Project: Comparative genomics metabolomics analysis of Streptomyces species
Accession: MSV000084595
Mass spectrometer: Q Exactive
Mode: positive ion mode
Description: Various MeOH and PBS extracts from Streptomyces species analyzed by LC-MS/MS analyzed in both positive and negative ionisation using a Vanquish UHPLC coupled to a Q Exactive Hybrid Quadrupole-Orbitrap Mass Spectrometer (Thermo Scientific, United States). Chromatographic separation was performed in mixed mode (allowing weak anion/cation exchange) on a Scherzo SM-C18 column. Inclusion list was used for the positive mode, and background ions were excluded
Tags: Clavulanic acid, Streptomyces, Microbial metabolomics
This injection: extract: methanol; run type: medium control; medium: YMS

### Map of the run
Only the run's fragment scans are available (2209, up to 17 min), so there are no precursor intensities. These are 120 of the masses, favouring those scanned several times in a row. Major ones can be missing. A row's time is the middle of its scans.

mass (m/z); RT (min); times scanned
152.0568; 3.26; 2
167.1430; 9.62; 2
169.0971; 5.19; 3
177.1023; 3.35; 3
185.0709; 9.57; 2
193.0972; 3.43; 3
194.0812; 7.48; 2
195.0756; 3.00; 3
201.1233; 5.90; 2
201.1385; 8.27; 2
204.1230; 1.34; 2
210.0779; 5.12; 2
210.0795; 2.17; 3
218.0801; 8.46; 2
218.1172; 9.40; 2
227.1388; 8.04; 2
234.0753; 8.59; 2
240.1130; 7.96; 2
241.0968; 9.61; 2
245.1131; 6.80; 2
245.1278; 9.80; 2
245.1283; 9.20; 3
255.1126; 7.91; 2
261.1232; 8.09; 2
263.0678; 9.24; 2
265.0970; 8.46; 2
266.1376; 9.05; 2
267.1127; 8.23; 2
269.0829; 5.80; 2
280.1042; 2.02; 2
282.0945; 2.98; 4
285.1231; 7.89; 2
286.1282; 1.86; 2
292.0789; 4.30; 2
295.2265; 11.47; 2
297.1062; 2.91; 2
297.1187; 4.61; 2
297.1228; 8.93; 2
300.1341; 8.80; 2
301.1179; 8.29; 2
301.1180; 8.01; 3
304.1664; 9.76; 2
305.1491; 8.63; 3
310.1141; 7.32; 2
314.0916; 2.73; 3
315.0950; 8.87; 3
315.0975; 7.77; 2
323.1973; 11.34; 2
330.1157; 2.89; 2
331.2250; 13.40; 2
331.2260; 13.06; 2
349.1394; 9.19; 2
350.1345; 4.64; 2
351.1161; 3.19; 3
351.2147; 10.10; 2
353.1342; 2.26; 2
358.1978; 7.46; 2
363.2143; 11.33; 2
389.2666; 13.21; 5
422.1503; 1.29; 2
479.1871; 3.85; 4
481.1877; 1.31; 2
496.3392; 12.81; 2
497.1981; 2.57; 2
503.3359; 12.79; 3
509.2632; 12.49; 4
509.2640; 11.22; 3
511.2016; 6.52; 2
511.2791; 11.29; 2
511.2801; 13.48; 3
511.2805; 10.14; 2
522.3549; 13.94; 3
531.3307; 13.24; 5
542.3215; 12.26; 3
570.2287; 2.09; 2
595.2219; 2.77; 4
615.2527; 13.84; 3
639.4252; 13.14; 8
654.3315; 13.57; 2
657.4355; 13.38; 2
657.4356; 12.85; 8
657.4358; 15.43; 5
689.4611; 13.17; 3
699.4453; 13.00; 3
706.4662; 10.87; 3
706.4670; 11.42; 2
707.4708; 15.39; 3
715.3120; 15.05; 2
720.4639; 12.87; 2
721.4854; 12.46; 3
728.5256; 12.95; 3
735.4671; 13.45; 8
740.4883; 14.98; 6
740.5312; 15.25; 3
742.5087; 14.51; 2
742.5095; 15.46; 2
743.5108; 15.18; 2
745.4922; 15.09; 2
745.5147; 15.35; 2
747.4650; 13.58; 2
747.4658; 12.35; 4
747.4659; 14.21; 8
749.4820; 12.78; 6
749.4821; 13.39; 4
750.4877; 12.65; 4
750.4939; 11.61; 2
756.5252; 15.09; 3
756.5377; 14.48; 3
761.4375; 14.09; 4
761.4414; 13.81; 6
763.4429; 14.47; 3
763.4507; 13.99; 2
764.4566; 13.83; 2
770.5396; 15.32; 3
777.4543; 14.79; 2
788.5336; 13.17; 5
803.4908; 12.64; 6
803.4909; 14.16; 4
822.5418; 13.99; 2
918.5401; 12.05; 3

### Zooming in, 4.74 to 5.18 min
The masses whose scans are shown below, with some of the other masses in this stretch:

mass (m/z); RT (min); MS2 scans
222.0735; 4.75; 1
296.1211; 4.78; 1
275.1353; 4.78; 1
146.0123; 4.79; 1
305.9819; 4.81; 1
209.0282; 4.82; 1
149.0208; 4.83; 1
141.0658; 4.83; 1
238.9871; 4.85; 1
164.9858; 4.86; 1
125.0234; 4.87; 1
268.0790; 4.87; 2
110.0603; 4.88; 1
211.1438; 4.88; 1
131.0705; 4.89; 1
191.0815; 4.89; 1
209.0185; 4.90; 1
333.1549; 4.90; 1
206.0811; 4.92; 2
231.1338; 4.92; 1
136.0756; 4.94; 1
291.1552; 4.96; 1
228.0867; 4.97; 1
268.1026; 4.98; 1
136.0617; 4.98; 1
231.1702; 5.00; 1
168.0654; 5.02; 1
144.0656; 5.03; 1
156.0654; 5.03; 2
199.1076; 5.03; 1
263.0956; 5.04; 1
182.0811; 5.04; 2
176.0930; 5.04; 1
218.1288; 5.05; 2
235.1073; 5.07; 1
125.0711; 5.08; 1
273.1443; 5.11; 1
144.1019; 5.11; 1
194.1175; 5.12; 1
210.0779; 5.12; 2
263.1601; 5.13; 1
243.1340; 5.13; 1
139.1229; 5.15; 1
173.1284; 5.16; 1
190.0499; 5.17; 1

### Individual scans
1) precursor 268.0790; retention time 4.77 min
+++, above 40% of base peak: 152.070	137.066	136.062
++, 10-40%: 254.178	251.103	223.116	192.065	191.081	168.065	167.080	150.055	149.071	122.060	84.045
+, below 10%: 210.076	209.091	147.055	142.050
Best ion formula, uncertain: C10H15NNaO6+. This ion alone may not settle the call.

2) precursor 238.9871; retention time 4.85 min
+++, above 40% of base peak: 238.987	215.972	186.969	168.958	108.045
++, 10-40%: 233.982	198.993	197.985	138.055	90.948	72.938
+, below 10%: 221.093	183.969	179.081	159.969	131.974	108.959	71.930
Reads as inorganic or metal-containing ion. Estimated probability 0.65.

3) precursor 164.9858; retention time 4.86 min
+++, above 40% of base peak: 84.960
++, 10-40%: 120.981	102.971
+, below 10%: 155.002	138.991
Probably not a sample metabolite as such: calcium adduct ion, CaC6H5O3+. Estimated probability 0.83.

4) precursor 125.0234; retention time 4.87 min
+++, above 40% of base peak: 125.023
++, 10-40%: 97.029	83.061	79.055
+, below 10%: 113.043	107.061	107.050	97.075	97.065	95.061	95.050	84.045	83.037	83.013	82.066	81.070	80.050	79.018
Best ion formula, uncertain: C6H5O3+.

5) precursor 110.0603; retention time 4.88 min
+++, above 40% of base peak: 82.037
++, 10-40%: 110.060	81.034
Ion formula C6H8NO+; adduct and structure open. A better scan would help confirm this. Some main peaks are unassigned, so the spectrum may be mixed.

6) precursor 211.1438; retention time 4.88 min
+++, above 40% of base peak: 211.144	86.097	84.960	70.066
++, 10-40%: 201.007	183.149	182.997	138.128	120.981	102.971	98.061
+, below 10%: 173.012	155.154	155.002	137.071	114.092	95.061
Ion formula C11H19N2O2+; adduct and structure open.

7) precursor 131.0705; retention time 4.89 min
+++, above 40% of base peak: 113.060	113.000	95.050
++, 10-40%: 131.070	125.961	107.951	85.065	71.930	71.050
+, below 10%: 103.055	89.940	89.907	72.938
Ion C6H11O3+, likely [M+H]+ of C6H10O3; structure open. Estimated probability 0.93.
Peak assignments: m/z 71.050 C4H7O+ (loss of C2H4O2); m/z 85.065 C5H9O+ (loss of CH2O2); m/z 95.050 C6H7O+ (loss of 2 H2O); m/z 113.060 C6H9O2+ (loss of H2O); m/z 131.070 C6H11O3+ precursor

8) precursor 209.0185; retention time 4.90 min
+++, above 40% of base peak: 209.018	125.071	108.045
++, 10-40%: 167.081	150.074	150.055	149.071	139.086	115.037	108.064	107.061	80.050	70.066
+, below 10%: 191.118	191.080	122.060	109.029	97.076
Fragments with one fitting formula: 109.029 C6H5O2+.

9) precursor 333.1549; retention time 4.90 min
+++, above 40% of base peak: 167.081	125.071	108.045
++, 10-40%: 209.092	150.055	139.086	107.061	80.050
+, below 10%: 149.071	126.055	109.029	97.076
The ion at 167.081 would be the monomer if this is a proton-bound dimer. Fragments with one fitting formula: 167.081 C8H11N2O2+, 150.055 C8H8NO2+, 139.086 C7H11N2O+, 125.071 C6H9N2O+, 109.029 C6H5O2+, 108.045 C6H6NO+, 107.061 C6H7N2+, 97.076 C5H9N2+.

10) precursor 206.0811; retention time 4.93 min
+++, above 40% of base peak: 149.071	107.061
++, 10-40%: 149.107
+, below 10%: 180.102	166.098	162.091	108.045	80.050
Ion formula C11H12NO3+; adduct and structure open. A better scan would help confirm this. Some main peaks are unassigned, so the spectrum may be mixed.

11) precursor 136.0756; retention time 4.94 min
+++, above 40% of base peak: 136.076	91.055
Ion formula C8H10NO+; adduct and structure open. Estimated probability 1.00.
Peak assignments: m/z 91.055 C7H7+ (loss of CH3NO); m/z 136.076 C8H10NO+ precursor

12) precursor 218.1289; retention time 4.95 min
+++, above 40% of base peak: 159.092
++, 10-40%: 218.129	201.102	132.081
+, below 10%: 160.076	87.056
Ion C12H16N3O+, likely [M+H]+ of C12H15N3O; structure open. Estimated probability 0.95.
Peak assignments: m/z 87.056 C3H7N2O+; m/z 132.081 C9H10N+ (loss of C3H6N2O); m/z 159.092 C10H11N2+ (loss of C2H5NO); m/z 160.076 C10H10NO+ (loss of C2H6N2); m/z 201.102 C12H13N2O+ (loss of NH3); m/z 218.129 C12H16N3O+ precursor

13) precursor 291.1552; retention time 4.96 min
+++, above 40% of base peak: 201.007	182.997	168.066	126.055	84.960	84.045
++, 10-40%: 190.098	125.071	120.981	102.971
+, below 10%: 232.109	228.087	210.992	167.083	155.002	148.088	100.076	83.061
Fragments with one fitting formula: 126.055 C6H8NO2+, 125.071 C6H9N2O+, 84.045 C4H6NO+. Possible markers: 84.045 (glutamate or glutamine fragment).

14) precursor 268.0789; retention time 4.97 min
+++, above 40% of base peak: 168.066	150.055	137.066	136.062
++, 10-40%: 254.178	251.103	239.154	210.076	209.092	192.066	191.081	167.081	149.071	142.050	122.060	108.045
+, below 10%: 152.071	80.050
Fragments with one fitting formula: 168.066 C8H10NO3+, 152.071 C8H10NO2+, 149.071 C8H9N2O+, 142.050 C6H8NO3+, 136.062 C5H6N5+, 122.060 C7H8NO+, 108.045 C6H6NO+. Possible markers: 136.062 (protonated adenine).

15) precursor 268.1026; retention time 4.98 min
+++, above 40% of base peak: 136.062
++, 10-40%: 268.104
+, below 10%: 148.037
Best ion formula, uncertain: C9H18NO8+. This ion alone may not settle the call.

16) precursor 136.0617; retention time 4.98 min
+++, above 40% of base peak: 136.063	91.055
Ion formula C5H6N5+; adduct and structure open.

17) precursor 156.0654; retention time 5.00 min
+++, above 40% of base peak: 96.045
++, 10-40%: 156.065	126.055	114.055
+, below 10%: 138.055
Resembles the [M+H-2H2O]+ spectrum of pantothenic acid (CC(C)(CO)C(O)C(=O)NCCC(=O)O, m/z 184.0968); the precursor differs by -C2H4. That gives C7H10NO3+. Treat the relationship as a lead only.
Peak assignments: m/z 96.045 C5H6NO+ (loss of C2H4O2); m/z 114.055 C5H8NO2+ (loss of C2H2O); m/z 138.055 C7H8NO2+ (loss of H2O); m/z 156.065 C7H10NO3+ precursor

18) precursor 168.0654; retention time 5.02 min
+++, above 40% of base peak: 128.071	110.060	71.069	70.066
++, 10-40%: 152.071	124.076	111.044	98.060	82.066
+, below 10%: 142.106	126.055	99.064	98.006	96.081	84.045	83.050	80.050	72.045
Ion formula C8H10NO3+; adduct and structure open. Estimated probability 1.00.
Peak assignments: m/z 70.066 C4H8N+ (loss of C4H2O3); m/z 72.045 C3H6NO+ (loss of C5H4O2); m/z 80.050 C5H6N+ (loss of C3H4O3); m/z 82.066 C5H8N+ (loss of C3H2O3); m/z 83.050 C5H7O+ (loss of C3H3NO2); m/z 84.045 C4H6NO+ (loss of C4H4O2); m/z 96.081 C6H10N+ (loss of C2O3); m/z 98.060 C5H8NO+ (loss of C3H2O2); m/z 110.060 C6H8NO+ (loss of C2H2O2); m/z 111.044 C6H7O2+ (loss of C2H3NO); m/z 124.076 C7H10NO+ (loss of CO2); m/z 126.055 C6H8NO2+ (loss of C2H2O)

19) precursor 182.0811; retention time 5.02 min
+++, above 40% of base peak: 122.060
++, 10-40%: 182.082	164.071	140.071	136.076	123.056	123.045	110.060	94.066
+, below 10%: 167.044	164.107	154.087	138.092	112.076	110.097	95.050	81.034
Ion formula C9H12NO3+; adduct and structure open. Estimated probability 0.99.
Peak assignments: m/z 81.034 C5H5O+; m/z 94.066 C6H8N+ (loss of C3H4O3); m/z 95.050 C6H7O+ (loss of C3H5NO2); m/z 110.060 C6H8NO+ (loss of C3H4O2); m/z 110.097 C7H12N+ (loss of C2O3); m/z 112.076 C6H10NO+ (loss of C3H2O2); m/z 122.060 C7H8NO+ (loss of C2H4O2); m/z 123.045 C7H7O2+ (loss of C2H5NO); m/z 136.076 C8H10NO+ (loss of CH2O2); m/z 138.092 C8H12NO+ (loss of CO2); m/z 140.071 C7H10NO2+ (loss of C2H2O); m/z 154.087 C8H12NO2+ (loss of CO); m/z 164.071 C9H10NO2+ (loss of H2O); m/z 182.082 C9H12NO3+ precursor

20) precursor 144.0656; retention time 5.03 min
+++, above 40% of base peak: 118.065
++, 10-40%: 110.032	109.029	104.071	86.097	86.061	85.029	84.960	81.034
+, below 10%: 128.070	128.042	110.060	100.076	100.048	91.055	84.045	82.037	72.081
Best ion formula, uncertain: C6H10NO3+. Some main peaks are unassigned, so the spectrum may be mixed.

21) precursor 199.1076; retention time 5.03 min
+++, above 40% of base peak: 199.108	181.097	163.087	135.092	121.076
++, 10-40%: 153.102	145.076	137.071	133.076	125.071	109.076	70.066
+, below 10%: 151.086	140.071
Ion C9H15N2O3+, likely [M+H]+ of C9H14N2O3; structure open. Estimated probability 0.98. Likely class: Diazines.
Peak assignments: m/z 70.066 C4H8N+; m/z 109.076 C6H9N2+ (loss of C3H6O3); m/z 121.076 C7H9N2+ (loss of C2H6O3); m/z 125.071 C6H9N2O+ (loss of C3H6O2); m/z 133.076 C8H9N2+; m/z 135.092 C8H11N2+ (loss of CH2O2 + H2O); m/z 137.071 C7H9N2O+ (loss of C2H6O2); m/z 140.071 C7H10NO2+ (loss of C2H5NO); m/z 145.076 C9H9N2+ (loss of 3 H2O); m/z 151.086 C8H11N2O+ (loss of CH4O2); m/z 153.102 C8H13N2O+ (loss of CH2O2); m/z 163.087 C9H11N2O+ (loss of 2 H2O); m/z 181.097 C9H13N2O2+ (loss of H2O); m/z 199.108 C9H15N2O3+ precursor
Chance of each structure for C9H14N2O3 [M+H]+: 2-Methyl-3-(2',3',4'-trihydroxybutyl)pyrazine, Cc1nccnc1CC(O)C(O)CO 0.26; 4-(6-methylpyrazin-2-yl)butane-1,2,3-triol, Cc1cncc(CC(O)C(O)CO)n1 0.22; something else 0.52

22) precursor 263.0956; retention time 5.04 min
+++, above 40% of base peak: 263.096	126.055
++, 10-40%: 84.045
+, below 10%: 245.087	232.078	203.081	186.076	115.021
Ion formula C12H15N4OS+; adduct and structure open.

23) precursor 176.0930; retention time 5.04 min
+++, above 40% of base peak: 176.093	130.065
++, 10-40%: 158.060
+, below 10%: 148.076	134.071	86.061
Fragments with one fitting formula: 130.065 C9H8N+, 86.061 C4H8NO+. Possible markers: 130.065 (indole methylene).

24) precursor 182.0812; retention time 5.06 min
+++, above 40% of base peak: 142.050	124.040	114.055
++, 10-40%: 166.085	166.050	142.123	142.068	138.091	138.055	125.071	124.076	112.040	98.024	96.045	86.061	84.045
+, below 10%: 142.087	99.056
Ion formula C9H12NO3+; adduct and structure open. Estimated probability 0.98.
Peak assignments: m/z 84.045 C4H6NO+ (loss of C5H6O2); m/z 86.061 C4H8NO+ (loss of C5H4O2); m/z 96.045 C5H6NO+ (loss of C4H6O2); m/z 98.024 C4H4NO2+ (loss of C5H8O); m/z 112.040 C5H6NO2+ (loss of C4H6O); m/z 114.055 C5H8NO2+ (loss of C4H4O); m/z 124.040 C6H6NO2+ (loss of C3H6O); m/z 124.076 C7H10NO+ (loss of C2H2O2); m/z 138.055 C7H8NO2+ (loss of C2H4O); m/z 138.091 C8H12NO+ (loss of CO2); m/z 142.050 C6H8NO3+ (loss of C3H4); m/z 166.050 C8H8NO3+ (loss of CH4)

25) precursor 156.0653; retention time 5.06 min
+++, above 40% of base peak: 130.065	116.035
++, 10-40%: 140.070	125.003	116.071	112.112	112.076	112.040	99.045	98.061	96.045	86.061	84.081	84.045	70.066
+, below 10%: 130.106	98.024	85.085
Ion formula C7H10NO3+; adduct and structure open. Estimated probability 1.00.
Peak assignments: m/z 70.066 C4H8N+ (loss of C3H2O3); m/z 84.045 C4H6NO+ (loss of C3H4O2); m/z 84.081 C5H10N+ (loss of C2O3); m/z 86.061 C4H8NO+ (loss of C3H2O2); m/z 96.045 C5H6NO+ (loss of C2H4O2); m/z 98.024 C4H4NO2+ (loss of C3H6O); m/z 98.061 C5H8NO+ (loss of C2H2O2); m/z 99.045 C5H7O2+ (loss of C2H3NO); m/z 112.040 C5H6NO2+ (loss of C2H4O); m/z 112.076 C6H10NO+ (loss of CO2); m/z 116.035 C4H6NO3+ (loss of C3H4)

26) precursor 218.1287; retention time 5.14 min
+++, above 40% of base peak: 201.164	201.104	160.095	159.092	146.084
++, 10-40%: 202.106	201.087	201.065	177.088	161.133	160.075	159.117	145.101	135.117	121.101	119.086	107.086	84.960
Ion C12H16N3O+, likely [M+H]+ of C12H15N3O; structure open. A better scan would help confirm this. Estimated probability 0.88.
Peak assignments: m/z 107.086 C8H11+; m/z 119.086 C9H11+ (loss of C3H5N3O); m/z 121.101 C9H13+ (loss of C3H3N3O); m/z 135.117 C10H15+ (loss of C2HN3O); m/z 145.101 C11H13+ (loss of CH3N3O); m/z 146.084 C9H10N2+•; m/z 159.092 C10H11N2+ (loss of C2H5NO); m/z 160.075 C10H10NO+ (loss of C2H6N2)
Chance of each structure for C12H15N3O [M+H]+: N'-[2-(1H-indol-3-yl)ethyl]acetohydrazide, CC(=O)NNCCc1c[nH]c2ccccc12 0.28; N-[2-(5-amino-1H-indol-3-yl)ethyl]acetamide, CC(=O)NCCc1c[nH]c2ccc(N)cc12 0.16; something else 0.56

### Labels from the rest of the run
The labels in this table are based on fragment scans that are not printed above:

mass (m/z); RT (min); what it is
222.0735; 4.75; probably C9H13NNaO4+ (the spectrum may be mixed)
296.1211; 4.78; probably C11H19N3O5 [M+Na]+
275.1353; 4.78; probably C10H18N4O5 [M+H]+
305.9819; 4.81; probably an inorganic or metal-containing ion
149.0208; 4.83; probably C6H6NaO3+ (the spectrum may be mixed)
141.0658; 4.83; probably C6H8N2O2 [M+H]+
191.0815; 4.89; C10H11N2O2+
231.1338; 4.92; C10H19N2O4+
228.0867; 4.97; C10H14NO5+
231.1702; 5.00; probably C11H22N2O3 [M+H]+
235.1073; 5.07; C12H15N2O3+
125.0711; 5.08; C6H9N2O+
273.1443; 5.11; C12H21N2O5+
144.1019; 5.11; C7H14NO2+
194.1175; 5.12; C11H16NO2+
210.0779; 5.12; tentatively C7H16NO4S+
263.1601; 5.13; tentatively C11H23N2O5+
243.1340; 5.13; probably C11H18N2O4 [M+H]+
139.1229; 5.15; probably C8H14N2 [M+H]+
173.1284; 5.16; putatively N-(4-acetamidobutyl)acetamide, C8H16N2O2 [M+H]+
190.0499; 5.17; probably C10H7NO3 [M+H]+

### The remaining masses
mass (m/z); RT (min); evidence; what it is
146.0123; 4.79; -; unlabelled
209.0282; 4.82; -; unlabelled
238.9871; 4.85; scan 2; probably an inorganic or metal-containing ion
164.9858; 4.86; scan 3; probably a calcium adduct ion
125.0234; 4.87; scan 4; tentatively C6H5O3+
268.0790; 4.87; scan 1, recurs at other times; tentatively C10H15NNaO6+ (perhaps background, or a peak's tail)
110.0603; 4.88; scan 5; probably C6H8NO+ (the spectrum may be mixed)
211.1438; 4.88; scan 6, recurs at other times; probably C11H19N2O2+ (perhaps background, or a peak's tail)
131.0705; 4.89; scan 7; probably C6H10O3 [M+H]+
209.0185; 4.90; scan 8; unlabelled
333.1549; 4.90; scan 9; unlabelled
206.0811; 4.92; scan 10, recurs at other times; probably C11H12NO3+ (the spectrum may be mixed) (perhaps background, or a peak's tail)
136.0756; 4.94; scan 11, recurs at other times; C8H10NO+ (perhaps background, or a peak's tail)
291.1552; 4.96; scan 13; unlabelled
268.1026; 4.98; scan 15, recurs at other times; tentatively C9H18NO8+ (perhaps background, or a peak's tail)
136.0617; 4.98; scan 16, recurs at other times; probably C5H6N5+ (perhaps background, or a peak's tail)
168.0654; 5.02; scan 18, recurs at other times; C8H10NO3+ (perhaps background, or a peak's tail)
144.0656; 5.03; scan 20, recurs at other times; tentatively C6H10NO3+ (the spectrum may be mixed) (perhaps background, or a peak's tail)
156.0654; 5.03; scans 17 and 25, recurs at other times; C7H10NO3+ (perhaps background, or a peak's tail)
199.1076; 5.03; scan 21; probably C9H14N2O3 [M+H]+
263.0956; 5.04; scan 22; probably C12H15N4OS+
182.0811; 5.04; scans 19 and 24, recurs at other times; C9H12NO3+ (perhaps background, or a peak's tail)
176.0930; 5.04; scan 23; unlabelled
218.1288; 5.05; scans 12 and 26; probably C12H15N3O [M+H]+